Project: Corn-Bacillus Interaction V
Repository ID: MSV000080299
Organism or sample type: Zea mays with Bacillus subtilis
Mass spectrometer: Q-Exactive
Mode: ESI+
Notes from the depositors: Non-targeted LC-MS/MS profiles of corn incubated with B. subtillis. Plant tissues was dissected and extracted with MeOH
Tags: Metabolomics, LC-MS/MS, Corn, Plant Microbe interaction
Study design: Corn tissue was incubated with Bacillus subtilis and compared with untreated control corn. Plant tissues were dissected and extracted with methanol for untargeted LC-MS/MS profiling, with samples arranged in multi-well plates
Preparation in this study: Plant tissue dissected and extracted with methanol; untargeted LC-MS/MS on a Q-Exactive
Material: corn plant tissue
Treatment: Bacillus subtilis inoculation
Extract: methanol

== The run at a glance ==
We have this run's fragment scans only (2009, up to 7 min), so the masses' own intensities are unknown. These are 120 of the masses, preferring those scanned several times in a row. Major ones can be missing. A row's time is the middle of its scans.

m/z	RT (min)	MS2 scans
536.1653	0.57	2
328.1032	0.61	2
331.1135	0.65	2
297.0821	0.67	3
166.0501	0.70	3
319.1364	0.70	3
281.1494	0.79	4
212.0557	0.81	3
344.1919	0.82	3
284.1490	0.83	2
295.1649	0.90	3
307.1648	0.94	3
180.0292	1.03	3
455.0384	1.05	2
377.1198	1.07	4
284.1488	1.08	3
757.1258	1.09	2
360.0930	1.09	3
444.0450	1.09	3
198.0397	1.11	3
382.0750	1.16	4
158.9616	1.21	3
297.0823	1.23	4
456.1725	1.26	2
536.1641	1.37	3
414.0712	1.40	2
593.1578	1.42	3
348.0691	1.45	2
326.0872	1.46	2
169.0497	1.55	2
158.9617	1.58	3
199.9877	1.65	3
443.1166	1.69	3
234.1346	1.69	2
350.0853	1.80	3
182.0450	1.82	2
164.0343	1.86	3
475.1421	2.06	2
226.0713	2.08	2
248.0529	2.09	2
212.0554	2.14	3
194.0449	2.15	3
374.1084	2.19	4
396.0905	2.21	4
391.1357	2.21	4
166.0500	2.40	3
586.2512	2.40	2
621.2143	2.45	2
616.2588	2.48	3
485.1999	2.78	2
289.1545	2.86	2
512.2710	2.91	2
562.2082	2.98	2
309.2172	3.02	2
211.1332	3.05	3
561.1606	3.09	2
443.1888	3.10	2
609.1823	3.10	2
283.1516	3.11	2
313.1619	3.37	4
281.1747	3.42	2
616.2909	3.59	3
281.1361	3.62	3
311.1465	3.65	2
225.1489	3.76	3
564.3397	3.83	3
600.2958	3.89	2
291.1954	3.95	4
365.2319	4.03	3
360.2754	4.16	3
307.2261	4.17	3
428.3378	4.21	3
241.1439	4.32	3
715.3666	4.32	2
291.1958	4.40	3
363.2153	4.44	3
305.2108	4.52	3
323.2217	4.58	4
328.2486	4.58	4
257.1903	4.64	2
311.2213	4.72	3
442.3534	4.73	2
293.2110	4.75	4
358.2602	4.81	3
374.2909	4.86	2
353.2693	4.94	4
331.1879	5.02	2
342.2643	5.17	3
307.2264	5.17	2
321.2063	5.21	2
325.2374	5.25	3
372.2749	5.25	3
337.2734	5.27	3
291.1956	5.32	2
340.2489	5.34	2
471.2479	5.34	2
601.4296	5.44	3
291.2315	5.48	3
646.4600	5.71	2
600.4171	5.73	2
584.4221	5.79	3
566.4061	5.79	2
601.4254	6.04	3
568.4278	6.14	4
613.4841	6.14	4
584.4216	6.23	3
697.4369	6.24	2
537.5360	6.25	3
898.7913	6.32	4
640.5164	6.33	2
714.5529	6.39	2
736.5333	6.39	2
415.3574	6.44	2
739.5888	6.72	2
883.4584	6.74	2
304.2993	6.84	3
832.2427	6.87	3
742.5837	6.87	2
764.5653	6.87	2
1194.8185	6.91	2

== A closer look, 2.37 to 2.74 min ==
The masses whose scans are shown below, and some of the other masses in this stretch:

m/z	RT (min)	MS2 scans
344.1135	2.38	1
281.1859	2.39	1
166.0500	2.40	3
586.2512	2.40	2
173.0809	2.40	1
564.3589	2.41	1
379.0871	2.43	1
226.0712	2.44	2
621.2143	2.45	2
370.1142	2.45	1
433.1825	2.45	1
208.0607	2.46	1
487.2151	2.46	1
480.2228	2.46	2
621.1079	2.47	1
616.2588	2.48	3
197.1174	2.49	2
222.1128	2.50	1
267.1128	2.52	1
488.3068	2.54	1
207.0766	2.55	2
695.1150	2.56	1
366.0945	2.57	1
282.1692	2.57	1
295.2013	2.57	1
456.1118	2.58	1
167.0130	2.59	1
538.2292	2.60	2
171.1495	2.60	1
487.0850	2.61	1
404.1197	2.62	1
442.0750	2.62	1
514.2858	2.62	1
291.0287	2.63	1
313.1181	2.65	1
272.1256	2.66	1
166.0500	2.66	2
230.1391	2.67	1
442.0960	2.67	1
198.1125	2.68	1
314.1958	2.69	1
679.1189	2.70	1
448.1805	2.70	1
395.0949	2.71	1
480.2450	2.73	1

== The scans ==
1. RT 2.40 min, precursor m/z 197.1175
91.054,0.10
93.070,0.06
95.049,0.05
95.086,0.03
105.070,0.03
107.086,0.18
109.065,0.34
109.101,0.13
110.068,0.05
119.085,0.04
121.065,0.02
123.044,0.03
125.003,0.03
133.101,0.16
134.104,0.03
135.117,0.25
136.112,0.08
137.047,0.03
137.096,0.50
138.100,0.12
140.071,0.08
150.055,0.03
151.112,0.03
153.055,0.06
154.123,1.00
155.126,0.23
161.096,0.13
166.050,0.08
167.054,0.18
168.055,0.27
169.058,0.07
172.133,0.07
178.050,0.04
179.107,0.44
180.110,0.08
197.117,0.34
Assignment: C11H17O3+; most likely C11H16O3 as [M+H]+. No structure assigned.
Candidates for C11H16O3 [M+H]+, with the chance of each: 0.35 Loliolide, CC1(C)CC(O)CC2(C)OC(=O)C=C12; 0.03 3-Oxo-2(R)-(2Z)2-penten-1(R)-yl-cyclopentaneacetic acid, CC=CCC1CC(=O)CC1CC(=O)O; 0.62 other
Assigned peaks: 197.117 = precursor; 179.107 = C11H15O2+; 161.096 = C11H13O+; 153.055 = C8H9O3+; 137.096 = C9H13O+; 135.117 = C10H15+; 133.101 = C10H13+; 119.085 = C9H11+; 109.101 = C8H13+; 109.065 = C7H9O+; 107.086 = C8H11+; 95.049 = C6H7O+; 93.070 = C7H9+; 91.054 = C7H7+

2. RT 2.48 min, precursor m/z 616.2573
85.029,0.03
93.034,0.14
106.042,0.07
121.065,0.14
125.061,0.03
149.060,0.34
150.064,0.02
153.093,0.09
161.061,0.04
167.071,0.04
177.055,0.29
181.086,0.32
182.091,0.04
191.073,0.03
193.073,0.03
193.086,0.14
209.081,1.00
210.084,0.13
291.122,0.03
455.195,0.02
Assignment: Tentatively COc1cc(C=CCO)cc(OC)c1OC(CO)C(O)c1cc(OC)c(OC2OC(CO)C(O)C(O)C2O)c(OC)c1 or a related isomer (C28H38O14, [M+NH4]+). Likely class: Lignan glycosides.
Candidates for C28H38O14 [M+NH4]+, with the chance of each: 0.11 COc1cc(C=CCO)cc(OC)c1OC(CO)C(O)c1cc(OC)c(OC2OC(CO)C(O)C(O)C2O)c(OC)c1; 0.09 COc1cc(C(O)C(COC2OC(CO)C(O)C(O)C2O)Oc2c(OC)cc(C=CCO)cc2OC)cc(OC)c1O; 0.04 COc1cc(C(O)C(CO)Oc2c(OC)cc(C=CCOC3OC(CO)C(O)C(O)C3O)cc2OC)cc(OC)c1O; 0.03 COc1cc(C(O)C(COC2C(O)OC(CO)C(O)C2O)Oc2c(OC)cc(C=CCO)cc2OC)cc(OC)c1O; 0.73 other
Assigned peaks: 209.081 = C11H13O4+; 193.086 = C11H13O3+; 181.086 = C10H13O3+; 177.055 = C10H9O3+; 167.071 = C9H11O3+; 161.061 = C10H9O2+; 149.060 = C9H9O2+; 121.065 = C8H9O+; 93.034 = C6H5O+

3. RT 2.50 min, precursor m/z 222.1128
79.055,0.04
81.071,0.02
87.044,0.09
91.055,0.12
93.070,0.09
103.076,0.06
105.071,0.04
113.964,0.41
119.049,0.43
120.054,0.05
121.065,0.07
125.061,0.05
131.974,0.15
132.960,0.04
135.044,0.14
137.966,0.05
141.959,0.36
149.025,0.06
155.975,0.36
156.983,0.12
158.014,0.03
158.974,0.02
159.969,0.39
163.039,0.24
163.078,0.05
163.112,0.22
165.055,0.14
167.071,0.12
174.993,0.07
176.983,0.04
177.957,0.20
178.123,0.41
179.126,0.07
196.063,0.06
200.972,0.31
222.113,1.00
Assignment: Ion formula probably C12H16NO3+.

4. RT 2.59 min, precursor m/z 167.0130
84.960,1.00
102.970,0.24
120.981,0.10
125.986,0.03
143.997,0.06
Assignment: Likely calcium adduct ion: CaC5H7N2O2+.

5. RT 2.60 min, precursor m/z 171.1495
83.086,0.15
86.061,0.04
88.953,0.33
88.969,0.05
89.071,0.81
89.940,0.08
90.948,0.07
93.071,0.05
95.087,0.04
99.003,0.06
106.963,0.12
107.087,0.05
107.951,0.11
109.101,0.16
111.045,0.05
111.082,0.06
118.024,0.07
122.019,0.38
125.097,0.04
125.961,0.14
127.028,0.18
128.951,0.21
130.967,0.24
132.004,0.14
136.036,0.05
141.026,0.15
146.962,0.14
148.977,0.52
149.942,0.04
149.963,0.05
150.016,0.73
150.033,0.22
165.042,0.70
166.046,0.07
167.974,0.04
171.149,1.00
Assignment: Ion formula probably C9H19N2O+. The call may need more than this one scan. Some main peaks are unassigned, so the spectrum may be mixed.

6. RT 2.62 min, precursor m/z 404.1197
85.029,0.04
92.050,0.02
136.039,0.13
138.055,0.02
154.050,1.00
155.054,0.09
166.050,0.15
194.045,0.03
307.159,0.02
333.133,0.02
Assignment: C16H22NO11+; most likely C16H21NO11 as [M+H]+. No structure assigned. This ion alone may not settle the call.
Assigned peaks: 166.050 = C8H8NO3+; 154.050 = C7H8NO3+; 136.039 = C7H6NO2+

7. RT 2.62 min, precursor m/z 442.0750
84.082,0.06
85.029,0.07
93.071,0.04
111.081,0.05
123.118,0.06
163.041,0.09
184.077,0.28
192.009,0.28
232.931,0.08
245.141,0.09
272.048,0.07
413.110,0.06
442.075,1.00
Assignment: Appears at about the same time as scan 6, and the two masses fit one molecule, C16H21NO11, as [M+H]+ there and [M+K]+ here. Without that clue: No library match. Formula candidates: C17H20N3O7S2+ 0.13. Small ions: 123.118 C9H15+, 93.071 C7H9+, 85.029 C4H5O2+, 84.082 C5H10N+.

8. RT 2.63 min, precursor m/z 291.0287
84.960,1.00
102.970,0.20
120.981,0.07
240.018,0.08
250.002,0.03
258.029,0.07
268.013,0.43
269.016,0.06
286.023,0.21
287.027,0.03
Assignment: Likely calcium adduct ion: CaC11H11N2O5+.

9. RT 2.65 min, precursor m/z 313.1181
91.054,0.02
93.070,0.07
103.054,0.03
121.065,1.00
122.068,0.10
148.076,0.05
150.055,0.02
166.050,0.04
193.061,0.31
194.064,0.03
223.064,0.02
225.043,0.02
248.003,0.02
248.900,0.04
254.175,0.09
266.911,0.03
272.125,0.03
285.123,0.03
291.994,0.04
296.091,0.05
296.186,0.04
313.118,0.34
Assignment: C17H17N2O4+; most likely C17H16N2O4 as [M+H]+. No structure assigned. A better scan would help confirm this.
Candidates, with the chance of each: 0.09 O=C1COc2cc(C(=O)NC3CCCc4occc43)ccc2N1 as [M+H]+; 0.04 Miraxanthin-III, O=C(O)C1=CC(=CC=NCCc2ccc(O)cc2)CC(C(=O)O)N1 as [M+H-H2O]+; 0.03 O=C(C=Cc1ccc([N+](=O)[O-])cc1)NCCc1ccc(O)cc1 as [M+H]+; 0.84 other
Assigned peaks: 313.118 = precursor; 296.091 = C17H14NO4+; 193.061 = C9H9N2O3+; 166.050 = C8H8NO3+; 148.076 = C9H10NO+; 121.065 = C8H9O+; 93.070 = C7H9+

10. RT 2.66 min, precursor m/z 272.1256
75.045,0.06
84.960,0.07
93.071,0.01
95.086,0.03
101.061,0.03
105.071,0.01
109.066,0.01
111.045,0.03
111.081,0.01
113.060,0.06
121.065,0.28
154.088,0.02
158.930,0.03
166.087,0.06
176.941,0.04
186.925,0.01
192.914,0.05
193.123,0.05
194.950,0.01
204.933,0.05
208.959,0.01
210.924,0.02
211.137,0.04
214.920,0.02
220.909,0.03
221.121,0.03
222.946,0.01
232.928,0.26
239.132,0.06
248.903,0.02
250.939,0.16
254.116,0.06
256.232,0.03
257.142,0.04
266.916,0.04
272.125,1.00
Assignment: C14H19NNaO3+; most likely C14H19NO3 as [M+Na]+. No structure assigned.

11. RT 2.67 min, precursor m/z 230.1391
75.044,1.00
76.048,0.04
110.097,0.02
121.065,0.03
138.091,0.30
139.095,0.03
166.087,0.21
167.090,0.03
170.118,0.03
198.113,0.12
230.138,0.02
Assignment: C11H20NO4+; most likely C11H19NO4 as [M+H]+. No structure assigned.
Assigned peaks: 230.138 = precursor; 198.113 = C10H16NO3+; 166.087 = C9H12NO2+; 138.091 = C8H12NO+; 75.044 = C3H7O2+

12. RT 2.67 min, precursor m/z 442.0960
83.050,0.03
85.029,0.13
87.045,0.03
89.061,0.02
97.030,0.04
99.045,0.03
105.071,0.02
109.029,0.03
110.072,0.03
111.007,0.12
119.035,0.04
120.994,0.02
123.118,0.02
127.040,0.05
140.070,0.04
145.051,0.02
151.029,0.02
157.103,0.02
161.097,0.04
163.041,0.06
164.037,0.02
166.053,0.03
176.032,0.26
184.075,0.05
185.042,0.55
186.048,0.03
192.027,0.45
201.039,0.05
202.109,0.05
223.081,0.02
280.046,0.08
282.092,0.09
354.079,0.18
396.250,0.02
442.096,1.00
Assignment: Ion formula probably C16H21NNaO12+.
Assigned peaks: 442.096 = precursor; 354.079 = C13H17NNaO9+; 280.046 = C12H10NO7+; 223.081 = C8H15O7+; 201.039 = C8H9O6+; 192.027 = C7H7NNaO4+; 185.042 = C6H10NaO5+; 184.075 = C12H10NO+; 176.032 = C7H7NNaO3+; 145.051 = C6H9O4+; 140.070 = C7H10NO2+; 123.118 = C9H15+; 119.035 = C4H7O4+; 109.029 = C6H5O2+; 99.045 = C5H7O2+; 97.030 = C5H5O2+; 87.045 = C4H7O2+; 85.029 = C4H5O2+; 83.050 = C5H7O+

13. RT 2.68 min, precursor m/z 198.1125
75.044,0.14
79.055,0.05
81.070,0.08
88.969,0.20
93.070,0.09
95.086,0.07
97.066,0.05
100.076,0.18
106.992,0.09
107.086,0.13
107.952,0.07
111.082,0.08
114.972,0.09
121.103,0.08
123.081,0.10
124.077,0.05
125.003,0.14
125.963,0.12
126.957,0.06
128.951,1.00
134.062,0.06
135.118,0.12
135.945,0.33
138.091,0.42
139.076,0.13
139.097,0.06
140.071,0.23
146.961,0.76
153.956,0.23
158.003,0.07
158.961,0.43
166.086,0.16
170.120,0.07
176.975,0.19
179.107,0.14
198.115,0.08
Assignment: Ion formula probably C10H16NO3+. May be an in-source fragment. Some main peaks are unassigned, so the spectrum may be mixed.

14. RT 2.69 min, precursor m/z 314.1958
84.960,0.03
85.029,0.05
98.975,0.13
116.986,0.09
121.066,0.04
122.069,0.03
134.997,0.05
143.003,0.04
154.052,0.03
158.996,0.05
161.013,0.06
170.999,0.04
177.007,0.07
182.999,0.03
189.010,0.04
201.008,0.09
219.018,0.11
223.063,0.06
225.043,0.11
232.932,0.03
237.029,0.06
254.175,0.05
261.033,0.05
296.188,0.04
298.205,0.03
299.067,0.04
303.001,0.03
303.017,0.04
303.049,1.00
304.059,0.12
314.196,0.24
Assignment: Ion formula probably C16H28NO5+. A better scan would help confirm this. Some main peaks are unassigned, so the spectrum may be mixed.

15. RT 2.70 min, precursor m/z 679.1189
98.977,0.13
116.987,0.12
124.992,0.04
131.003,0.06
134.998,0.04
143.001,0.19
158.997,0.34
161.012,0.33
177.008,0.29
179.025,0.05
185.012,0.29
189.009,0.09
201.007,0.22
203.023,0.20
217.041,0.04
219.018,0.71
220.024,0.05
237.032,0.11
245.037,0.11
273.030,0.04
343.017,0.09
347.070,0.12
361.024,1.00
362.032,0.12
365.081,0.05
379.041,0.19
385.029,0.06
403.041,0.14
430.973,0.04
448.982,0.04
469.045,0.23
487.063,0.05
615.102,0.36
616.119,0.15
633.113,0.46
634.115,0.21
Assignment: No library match. Formula: undetermined. Precursor loses CH2O2 to 633.113, CH2O2 + H2O to 615.102.

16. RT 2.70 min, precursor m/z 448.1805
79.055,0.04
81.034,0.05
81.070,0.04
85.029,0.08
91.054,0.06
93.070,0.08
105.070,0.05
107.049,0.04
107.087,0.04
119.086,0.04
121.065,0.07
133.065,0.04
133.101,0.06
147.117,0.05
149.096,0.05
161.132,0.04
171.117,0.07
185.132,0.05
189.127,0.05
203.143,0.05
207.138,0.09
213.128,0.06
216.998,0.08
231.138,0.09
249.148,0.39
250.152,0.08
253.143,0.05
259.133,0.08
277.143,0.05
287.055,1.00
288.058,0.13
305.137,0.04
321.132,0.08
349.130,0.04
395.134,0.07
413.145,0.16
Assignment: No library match. Formula: undetermined. Precursor loses H2O + NH3 to 413.145. Small ions: 171.117 C13H15+, 147.117 C11H15+, 133.101 C10H13+, 93.070 C7H9+, 91.054 C7H7+, 85.029 C4H5O2+.

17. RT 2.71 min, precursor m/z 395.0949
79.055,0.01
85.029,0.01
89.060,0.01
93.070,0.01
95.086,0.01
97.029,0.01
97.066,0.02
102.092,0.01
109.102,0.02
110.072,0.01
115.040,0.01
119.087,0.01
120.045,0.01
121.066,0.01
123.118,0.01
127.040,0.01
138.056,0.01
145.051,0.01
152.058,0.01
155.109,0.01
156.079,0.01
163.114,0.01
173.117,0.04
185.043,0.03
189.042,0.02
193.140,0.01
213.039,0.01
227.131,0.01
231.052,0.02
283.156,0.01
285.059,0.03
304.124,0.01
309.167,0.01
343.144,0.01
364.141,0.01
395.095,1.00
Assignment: Ion formula probably C16H20NaO10+. A better scan would help confirm this.
Assigned peaks: 395.095 = precursor; 285.059 = C10H14NaO8+; 213.039 = C9H9O6+; 185.043 = C6H10NaO5+; 173.117 = C9H17O3+; 127.040 = C6H7O3+; 121.066 = C8H9O+; 115.040 = C5H7O3+; 109.102 = C8H13+; 97.066 = C6H9O+; 97.029 = C5H5O2+; 95.086 = C7H11+; 93.070 = C7H9+; 89.060 = C4H9O2+; 85.029 = C4H5O2+; 79.055 = C6H7+

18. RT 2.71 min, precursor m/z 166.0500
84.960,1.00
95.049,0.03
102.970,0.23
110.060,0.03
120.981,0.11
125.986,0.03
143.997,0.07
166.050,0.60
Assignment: Likely calcium adduct ion: CaC2H12N3O3+.

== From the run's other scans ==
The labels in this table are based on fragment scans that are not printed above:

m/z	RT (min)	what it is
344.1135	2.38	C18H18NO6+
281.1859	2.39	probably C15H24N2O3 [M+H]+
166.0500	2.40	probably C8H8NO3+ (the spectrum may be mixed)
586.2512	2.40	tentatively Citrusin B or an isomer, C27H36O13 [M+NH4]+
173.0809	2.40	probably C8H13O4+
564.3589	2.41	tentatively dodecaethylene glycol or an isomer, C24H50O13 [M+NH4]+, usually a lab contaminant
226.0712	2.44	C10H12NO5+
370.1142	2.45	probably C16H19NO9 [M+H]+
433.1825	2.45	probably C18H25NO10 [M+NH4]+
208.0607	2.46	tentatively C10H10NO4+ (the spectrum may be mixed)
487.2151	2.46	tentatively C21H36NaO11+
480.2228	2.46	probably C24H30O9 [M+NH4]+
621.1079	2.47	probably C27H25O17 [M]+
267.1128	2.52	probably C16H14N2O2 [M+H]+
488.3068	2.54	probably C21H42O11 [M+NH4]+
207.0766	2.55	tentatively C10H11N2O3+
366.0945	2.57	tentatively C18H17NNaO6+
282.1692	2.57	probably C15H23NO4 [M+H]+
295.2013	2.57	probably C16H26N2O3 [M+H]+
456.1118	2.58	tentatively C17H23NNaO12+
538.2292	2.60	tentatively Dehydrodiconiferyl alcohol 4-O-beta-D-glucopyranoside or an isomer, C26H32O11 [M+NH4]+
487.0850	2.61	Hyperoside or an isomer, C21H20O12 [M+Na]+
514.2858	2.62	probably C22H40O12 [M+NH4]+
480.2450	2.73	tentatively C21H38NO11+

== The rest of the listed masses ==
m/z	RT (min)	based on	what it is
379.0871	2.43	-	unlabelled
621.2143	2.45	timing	probably [M+Na]+ of the molecule that gives 616.2588 (C28H38O14)
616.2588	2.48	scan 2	tentatively COc1cc(C=CCO)cc(OC)c1OC(CO)C(O)c1cc(OC)c(OC2OC(CO)C(O)C(O)C2O)c(OC)c1 or an isomer, C28H38O14 [M+NH4]+
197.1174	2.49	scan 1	probably C11H16O3 [M+H]+
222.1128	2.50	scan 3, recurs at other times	tentatively C12H16NO3+ (perhaps background, or a peak's tail)
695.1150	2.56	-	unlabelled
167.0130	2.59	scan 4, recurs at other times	probably a calcium adduct ion (perhaps background, or a peak's tail)
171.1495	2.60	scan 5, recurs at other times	tentatively C9H19N2O+ (the spectrum may be mixed) (perhaps background, or a peak's tail)
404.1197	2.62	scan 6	probably C16H21NO11 [M+H]+
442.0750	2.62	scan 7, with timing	probably [M+K]+ of the molecule that gives 404.1197 (C16H21NO11)
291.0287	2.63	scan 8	probably a calcium adduct ion
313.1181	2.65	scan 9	probably C17H16N2O4 [M+H]+
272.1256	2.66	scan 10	probably C14H19NO3 [M+Na]+
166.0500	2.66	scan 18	probably a calcium adduct ion
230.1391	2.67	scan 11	probably C11H19NO4 [M+H]+
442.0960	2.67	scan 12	tentatively C16H21NNaO12+
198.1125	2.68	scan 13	tentatively C10H16NO3+ (the spectrum may be mixed)
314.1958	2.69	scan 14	tentatively C16H28NO5+ (the spectrum may be mixed)
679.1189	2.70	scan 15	unlabelled
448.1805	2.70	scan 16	unlabelled
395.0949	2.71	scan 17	tentatively C16H20NaO10+

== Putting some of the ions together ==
- At 2.48 min, 2 masses probably come from one molecule, tentatively COc1cc(C=CCO)cc(OC)c1OC(CO)C(O)c1cc(OC)c(OC2OC(CO)C(O)C(O)C2O)c(OC)c1 or an isomer (C28H38O14): 616.2588 [M+NH4]+ and 621.2143 [M+Na]+.
- At 2.62 min, 2 masses probably come from one molecule, C16H21NO11: 404.1197 [M+H]+ and 442.0750 [M+K]+.